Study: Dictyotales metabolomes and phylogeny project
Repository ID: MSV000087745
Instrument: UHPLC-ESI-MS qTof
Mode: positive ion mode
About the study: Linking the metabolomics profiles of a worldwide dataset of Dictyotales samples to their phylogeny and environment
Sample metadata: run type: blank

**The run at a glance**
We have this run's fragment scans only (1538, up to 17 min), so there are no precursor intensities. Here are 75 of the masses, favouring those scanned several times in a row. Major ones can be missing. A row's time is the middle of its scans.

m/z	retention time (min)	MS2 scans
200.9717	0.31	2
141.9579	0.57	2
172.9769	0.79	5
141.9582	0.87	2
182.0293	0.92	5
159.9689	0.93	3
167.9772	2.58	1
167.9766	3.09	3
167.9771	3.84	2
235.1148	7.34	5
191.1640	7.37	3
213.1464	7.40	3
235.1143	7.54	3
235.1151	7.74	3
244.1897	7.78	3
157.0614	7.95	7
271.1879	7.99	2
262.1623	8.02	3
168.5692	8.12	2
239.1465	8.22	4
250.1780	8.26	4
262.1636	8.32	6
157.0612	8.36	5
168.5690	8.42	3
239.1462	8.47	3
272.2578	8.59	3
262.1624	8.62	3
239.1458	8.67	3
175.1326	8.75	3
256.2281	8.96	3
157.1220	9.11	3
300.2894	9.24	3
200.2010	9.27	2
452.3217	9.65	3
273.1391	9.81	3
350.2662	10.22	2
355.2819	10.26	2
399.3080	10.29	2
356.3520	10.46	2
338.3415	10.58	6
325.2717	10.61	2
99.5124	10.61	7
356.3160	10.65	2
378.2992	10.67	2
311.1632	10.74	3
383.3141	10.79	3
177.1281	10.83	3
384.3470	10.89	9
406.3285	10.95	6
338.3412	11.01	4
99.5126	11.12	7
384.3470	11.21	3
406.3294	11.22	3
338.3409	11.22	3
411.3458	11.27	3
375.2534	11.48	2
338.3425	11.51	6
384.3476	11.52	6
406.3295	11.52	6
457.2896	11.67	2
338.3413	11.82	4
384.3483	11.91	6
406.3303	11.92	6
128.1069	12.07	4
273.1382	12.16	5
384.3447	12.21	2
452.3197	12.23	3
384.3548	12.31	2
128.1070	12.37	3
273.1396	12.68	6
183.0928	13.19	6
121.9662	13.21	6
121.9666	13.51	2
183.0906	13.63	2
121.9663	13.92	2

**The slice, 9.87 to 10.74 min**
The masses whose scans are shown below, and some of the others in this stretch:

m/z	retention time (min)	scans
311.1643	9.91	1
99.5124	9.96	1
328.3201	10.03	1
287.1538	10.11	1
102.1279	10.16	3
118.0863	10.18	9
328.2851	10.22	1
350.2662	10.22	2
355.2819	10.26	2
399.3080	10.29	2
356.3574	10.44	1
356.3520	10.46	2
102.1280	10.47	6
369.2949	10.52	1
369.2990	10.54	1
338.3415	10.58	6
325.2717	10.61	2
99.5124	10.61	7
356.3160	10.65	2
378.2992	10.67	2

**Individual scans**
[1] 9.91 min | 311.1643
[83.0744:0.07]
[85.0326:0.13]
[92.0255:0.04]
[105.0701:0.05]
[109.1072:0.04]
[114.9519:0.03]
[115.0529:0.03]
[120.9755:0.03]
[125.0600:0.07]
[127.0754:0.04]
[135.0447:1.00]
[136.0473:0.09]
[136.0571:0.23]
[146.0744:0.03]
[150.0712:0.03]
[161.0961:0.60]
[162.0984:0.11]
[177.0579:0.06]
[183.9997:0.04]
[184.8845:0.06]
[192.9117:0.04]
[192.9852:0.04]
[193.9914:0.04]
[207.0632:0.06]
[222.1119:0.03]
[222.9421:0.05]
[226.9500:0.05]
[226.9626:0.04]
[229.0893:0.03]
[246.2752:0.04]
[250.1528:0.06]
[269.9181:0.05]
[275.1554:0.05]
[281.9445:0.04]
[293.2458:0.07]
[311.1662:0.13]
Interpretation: [M+H]+ of C20H22O3; best candidate, uncertain: Avobenzone, COc1ccc(C(=O)CC(=O)c2ccc(C(C)(C)C)cc2)cc1.
Annotated peaks: 105.0701 C8H9+; 125.0600 C7H9O2+; 127.0754 C7H11O2+; 135.0447 C8H7O2+; 161.0961 C11H13O+; 311.1662 C20H23O3+ precursor
Candidates for C20H22O3 [M+H]+, with the chance of each: 0.56 Avobenzone, COc1ccc(C(=O)CC(=O)c2ccc(C(C)(C)C)cc2)cc1; 0.05 1-(4-tert-butylphenyl)-3-(3-methoxyphenyl)propane-1,3-dione, COc1cccc(C(=O)CC(=O)c2ccc(C(C)(C)C)cc2)c1; 0.04 1-(3-tert-butylphenyl)-3-(4-methoxyphenyl)propane-1,3-dione, COc1ccc(C(=O)CC(=O)c2cccc(C(C)(C)C)c2)cc1; 0.35 not listed

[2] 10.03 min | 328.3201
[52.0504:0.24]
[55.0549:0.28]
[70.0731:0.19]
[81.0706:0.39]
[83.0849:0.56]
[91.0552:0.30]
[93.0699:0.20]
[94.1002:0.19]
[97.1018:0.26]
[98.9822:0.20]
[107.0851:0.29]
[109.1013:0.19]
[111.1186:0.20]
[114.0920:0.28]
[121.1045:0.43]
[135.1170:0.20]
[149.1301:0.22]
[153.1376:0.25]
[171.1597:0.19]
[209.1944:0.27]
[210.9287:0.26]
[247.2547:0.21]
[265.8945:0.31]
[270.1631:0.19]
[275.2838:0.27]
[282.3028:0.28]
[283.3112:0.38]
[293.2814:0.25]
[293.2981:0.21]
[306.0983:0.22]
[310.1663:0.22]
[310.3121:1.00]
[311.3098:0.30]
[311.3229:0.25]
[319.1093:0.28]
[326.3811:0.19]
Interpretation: The ion is C20H42NO2+. Much of the strong signal is not assigned to this ion.

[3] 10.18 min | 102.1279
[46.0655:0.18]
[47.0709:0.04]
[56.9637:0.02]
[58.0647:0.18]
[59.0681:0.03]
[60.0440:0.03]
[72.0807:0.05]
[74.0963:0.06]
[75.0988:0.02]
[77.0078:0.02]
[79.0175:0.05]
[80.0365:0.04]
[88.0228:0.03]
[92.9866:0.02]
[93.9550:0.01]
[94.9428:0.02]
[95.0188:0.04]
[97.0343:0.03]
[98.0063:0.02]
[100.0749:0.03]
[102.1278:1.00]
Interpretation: C6H16N+; most likely C6H15N as [M+H]+. No structure assigned.
Annotated peaks: 46.0655 C2H8N+ loss of C4H8; 58.0647 C3H8N+ loss of C3H8; 72.0807 C4H10N+ loss of C2H6; 74.0963 C4H12N+ loss of C2H4; 102.1278 C6H16N+ precursor
Candidates for C6H15N [M+H]+, with the chance of each: 0.39 Triethylamine, CCN(CC)CC; 0.26 hexylamine, CCCCCCN; 0.04 1,3-Dimethylbutylamine, CC(C)CC(C)N; 0.31 not listed

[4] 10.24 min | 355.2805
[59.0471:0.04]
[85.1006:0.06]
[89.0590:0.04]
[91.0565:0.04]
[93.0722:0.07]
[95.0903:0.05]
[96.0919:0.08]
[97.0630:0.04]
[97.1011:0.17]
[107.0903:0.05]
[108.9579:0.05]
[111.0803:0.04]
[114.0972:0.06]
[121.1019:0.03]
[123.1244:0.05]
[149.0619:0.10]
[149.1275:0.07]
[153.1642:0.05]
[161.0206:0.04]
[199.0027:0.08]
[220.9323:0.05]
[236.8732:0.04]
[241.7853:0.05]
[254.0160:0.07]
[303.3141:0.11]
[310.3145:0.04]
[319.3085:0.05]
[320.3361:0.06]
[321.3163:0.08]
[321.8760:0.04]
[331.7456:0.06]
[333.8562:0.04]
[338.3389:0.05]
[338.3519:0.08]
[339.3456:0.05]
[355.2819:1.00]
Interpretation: Formula: undetermined. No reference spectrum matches.

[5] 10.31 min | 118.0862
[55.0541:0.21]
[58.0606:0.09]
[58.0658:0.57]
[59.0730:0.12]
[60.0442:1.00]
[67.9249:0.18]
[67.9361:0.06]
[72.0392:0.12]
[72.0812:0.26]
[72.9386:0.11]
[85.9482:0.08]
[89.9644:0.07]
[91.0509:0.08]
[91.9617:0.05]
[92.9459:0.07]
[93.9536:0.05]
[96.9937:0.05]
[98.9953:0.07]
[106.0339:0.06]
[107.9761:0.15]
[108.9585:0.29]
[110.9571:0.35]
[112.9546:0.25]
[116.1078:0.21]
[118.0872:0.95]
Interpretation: The ion is C5H12NO2+.
Annotated peaks: 55.0541 C4H7+ loss of CH5NO2; 58.0658 C3H8N+ loss of C2H4O2; 60.0442 C2H6NO+ loss of C3H6O; 72.0812 C4H10N+ loss of CH2O2; 118.0872 C5H12NO2+ precursor

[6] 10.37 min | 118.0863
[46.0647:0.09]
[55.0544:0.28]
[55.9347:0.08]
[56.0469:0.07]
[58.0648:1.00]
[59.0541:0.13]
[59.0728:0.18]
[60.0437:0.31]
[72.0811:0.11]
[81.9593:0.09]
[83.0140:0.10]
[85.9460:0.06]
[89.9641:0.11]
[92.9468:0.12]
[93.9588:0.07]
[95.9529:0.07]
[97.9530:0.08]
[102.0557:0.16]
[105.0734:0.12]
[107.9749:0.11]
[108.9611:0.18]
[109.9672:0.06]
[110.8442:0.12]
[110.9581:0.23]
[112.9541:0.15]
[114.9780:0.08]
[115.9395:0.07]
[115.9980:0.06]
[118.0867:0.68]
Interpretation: The ion is C5H12NO2+.
Annotated peaks: 46.0647 C2H8N+ loss of C3H4O2; 55.0544 C4H7+ loss of CH5NO2; 58.0648 C3H8N+ loss of C2H4O2; 60.0437 C2H6NO+ loss of C3H6O; 72.0811 C4H10N+ loss of CH2O2; 102.0557 C4H8NO2+ loss of CH4; 118.0867 C5H12NO2+ precursor

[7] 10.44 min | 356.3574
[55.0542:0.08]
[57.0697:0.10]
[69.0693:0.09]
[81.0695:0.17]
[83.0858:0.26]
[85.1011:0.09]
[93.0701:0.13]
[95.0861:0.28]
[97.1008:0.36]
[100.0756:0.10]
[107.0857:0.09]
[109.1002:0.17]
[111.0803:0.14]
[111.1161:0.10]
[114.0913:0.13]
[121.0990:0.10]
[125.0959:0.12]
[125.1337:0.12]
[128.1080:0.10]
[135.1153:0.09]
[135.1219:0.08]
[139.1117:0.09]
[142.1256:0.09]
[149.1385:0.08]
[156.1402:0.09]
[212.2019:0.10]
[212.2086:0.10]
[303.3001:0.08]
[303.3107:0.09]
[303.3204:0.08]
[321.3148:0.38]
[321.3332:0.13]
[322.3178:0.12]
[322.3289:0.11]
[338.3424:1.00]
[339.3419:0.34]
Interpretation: Formula: undetermined. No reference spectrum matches.

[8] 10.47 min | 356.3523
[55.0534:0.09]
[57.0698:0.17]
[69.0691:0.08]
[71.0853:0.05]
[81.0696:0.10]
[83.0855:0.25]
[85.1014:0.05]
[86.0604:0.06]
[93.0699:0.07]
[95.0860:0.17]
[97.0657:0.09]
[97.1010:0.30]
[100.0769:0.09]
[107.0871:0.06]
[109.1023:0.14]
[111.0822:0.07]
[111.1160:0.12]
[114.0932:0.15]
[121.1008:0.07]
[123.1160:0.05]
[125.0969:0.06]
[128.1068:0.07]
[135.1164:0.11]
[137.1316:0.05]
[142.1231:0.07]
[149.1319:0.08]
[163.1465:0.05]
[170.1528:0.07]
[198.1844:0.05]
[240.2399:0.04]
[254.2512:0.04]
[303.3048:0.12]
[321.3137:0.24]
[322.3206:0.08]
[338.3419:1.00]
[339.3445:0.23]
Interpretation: C22H46NO2+; most likely C22H45NO2 as [M+H]+. No structure assigned. Class: Fatty Acyls.
Annotated peaks: 55.0534 C4H7+; 57.0698 C4H9+; 69.0691 C5H9+; 71.0853 C5H11+; 81.0696 C6H9+; 83.0855 C6H11+; 85.1014 C6H13+; 86.0604 C4H8NO+; 93.0699 C7H9+; 95.0860 C7H11+; 97.0657 C6H9O+; 97.1010 C7H13+; 111.1160 C8H15+; 121.1008 C9H13+; 123.1160 C9H15+; 125.0969 C8H13O+; 128.1068 C7H14NO+; 135.1164 C10H15+; 137.1316 C10H17+; 142.1231 C8H16NO+; 149.1319 C11H17+; 198.1844 C12H24NO+; 303.3048 C22H39+ loss of 2 H2O + NH3; 321.3137 C22H41O+ loss of H2O + NH3; 338.3419 C22H44NO+ loss of H2O

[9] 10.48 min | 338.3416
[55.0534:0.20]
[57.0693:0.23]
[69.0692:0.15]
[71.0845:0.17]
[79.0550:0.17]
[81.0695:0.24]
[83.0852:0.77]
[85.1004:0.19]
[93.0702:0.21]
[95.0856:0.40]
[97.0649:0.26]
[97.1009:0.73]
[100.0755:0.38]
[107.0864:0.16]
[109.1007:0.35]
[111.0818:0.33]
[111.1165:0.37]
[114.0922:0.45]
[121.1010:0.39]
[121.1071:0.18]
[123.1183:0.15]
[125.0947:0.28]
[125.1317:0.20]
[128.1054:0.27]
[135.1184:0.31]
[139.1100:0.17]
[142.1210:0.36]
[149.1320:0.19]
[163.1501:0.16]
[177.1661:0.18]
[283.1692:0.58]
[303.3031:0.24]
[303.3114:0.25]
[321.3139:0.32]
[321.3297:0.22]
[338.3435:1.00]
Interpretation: Probably FA 22:1 amide, C22H43NO, as [M+H]+.
Annotated peaks: 55.0534 C4H7+; 57.0693 C4H9+; 69.0692 C5H9+; 79.0550 C6H7+; 81.0695 C6H9+; 83.0852 C6H11+; 85.1004 C6H13+; 93.0702 C7H9+; 95.0856 C7H11+; 97.0649 C6H9O+; 97.1009 C7H13+; 100.0755 C5H10NO+; 107.0864 C8H11+; 109.1007 C8H13+; 111.1165 C8H15+; 114.0922 C6H12NO+; 121.1010 C9H13+; 125.1317 C9H17+; 149.1320 C11H17+; 303.3031 C22H39+ loss of H2O + NH3; 321.3139 C22H41O+ loss of NH3; 338.3435 C22H44NO+ precursor

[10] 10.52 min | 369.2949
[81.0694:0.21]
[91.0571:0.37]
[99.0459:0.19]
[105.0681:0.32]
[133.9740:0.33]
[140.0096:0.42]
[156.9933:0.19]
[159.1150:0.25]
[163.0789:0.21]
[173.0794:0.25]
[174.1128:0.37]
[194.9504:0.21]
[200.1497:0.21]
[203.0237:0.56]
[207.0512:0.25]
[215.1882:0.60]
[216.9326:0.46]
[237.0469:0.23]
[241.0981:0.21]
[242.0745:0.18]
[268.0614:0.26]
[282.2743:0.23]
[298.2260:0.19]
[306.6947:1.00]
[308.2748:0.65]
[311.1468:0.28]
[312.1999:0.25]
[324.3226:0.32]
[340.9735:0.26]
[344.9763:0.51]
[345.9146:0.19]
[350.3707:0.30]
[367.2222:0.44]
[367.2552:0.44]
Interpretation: Formula: undetermined. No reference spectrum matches.

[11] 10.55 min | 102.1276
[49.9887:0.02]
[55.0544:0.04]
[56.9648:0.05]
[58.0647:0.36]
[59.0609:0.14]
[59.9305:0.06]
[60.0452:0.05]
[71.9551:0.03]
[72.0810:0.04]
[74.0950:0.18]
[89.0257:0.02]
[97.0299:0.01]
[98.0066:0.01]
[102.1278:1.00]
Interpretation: The ion is C6H16N+. A better scan would help confirm this.

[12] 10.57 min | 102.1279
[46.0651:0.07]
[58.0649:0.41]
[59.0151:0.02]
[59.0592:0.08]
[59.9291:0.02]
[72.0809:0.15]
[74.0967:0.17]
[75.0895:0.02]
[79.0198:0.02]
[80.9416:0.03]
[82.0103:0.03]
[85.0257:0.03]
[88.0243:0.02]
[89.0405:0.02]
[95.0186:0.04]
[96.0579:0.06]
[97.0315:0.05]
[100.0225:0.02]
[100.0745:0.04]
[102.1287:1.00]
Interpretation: [M+H]+ of C6H15N; best candidate, uncertain: Triethylamine, CCN(CC)CC. Class: Organonitrogen compounds. A better scan would help confirm this.
Annotated peaks: 46.0651 C2H8N+ loss of C4H8; 58.0649 C3H8N+ loss of C3H8; 72.0809 C4H10N+ loss of C2H6; 74.0967 C4H12N+ loss of C2H4; 102.1287 C6H16N+ precursor
Candidates for C6H15N [M+H]+, with the chance of each: 0.61 Triethylamine, CCN(CC)CC; 0.39 not listed

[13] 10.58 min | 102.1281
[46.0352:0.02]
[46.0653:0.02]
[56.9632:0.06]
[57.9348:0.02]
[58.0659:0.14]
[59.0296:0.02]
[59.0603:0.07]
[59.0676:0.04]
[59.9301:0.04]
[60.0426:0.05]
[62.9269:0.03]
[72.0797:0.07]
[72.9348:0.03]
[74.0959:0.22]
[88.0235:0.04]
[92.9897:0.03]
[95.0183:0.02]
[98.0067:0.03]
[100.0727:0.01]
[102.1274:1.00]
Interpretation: Ion formula probably C6H16N+.

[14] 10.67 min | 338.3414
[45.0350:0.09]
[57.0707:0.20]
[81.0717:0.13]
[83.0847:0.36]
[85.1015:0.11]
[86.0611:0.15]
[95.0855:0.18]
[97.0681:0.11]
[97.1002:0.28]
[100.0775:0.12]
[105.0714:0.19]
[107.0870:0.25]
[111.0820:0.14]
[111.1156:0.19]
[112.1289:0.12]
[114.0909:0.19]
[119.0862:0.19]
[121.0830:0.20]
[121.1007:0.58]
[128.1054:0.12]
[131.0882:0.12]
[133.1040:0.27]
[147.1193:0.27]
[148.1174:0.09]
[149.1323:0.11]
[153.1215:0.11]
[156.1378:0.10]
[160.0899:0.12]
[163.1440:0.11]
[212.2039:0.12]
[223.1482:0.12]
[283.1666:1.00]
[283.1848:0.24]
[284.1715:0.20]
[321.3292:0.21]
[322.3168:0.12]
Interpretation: Ion formula probably C22H44NO+. Much of the strong signal is not assigned to this ion.

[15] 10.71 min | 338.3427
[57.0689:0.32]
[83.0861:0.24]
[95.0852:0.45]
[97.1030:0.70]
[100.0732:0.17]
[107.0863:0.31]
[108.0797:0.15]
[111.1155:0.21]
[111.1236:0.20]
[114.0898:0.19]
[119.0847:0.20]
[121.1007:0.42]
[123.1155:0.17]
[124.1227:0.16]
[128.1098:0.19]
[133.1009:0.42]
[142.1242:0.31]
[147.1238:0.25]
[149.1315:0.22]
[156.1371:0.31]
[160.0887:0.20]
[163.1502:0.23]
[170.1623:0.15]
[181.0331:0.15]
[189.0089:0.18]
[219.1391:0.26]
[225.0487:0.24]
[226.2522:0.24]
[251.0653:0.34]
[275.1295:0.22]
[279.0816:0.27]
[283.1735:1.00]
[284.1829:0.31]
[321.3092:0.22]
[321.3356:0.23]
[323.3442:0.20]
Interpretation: Ion formula probably C22H44NO+. A better scan would help confirm this. Much of the strong signal is not assigned to this ion.

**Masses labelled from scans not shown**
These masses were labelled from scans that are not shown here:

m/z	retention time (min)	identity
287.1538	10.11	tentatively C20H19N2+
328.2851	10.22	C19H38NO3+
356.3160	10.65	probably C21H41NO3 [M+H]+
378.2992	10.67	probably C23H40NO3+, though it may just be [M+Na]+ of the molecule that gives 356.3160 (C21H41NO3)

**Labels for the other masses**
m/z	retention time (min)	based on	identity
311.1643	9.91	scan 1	tentatively Avobenzone, C20H22O3 [M+H]+
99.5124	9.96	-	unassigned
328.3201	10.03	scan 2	probably C20H42NO2+ (the spectrum may be mixed)
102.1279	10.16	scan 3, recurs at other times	probably C6H15N [M+H]+ (perhaps background, or a peak's tail)
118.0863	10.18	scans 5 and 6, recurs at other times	C5H12NO2+ (perhaps background, or a peak's tail)
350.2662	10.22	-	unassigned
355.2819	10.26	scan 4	unassigned
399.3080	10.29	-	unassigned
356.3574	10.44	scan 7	unassigned
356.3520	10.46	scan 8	probably C22H45NO2 [M+H]+
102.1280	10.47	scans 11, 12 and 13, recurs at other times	tentatively Triethylamine, C6H15N [M+H]+, usually a lab contaminant (perhaps background, or a peak's tail)
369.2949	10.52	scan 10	unassigned
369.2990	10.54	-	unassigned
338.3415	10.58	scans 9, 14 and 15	likely FA 22:1 amide, C22H43NO [M+H]+, usually a lab contaminant
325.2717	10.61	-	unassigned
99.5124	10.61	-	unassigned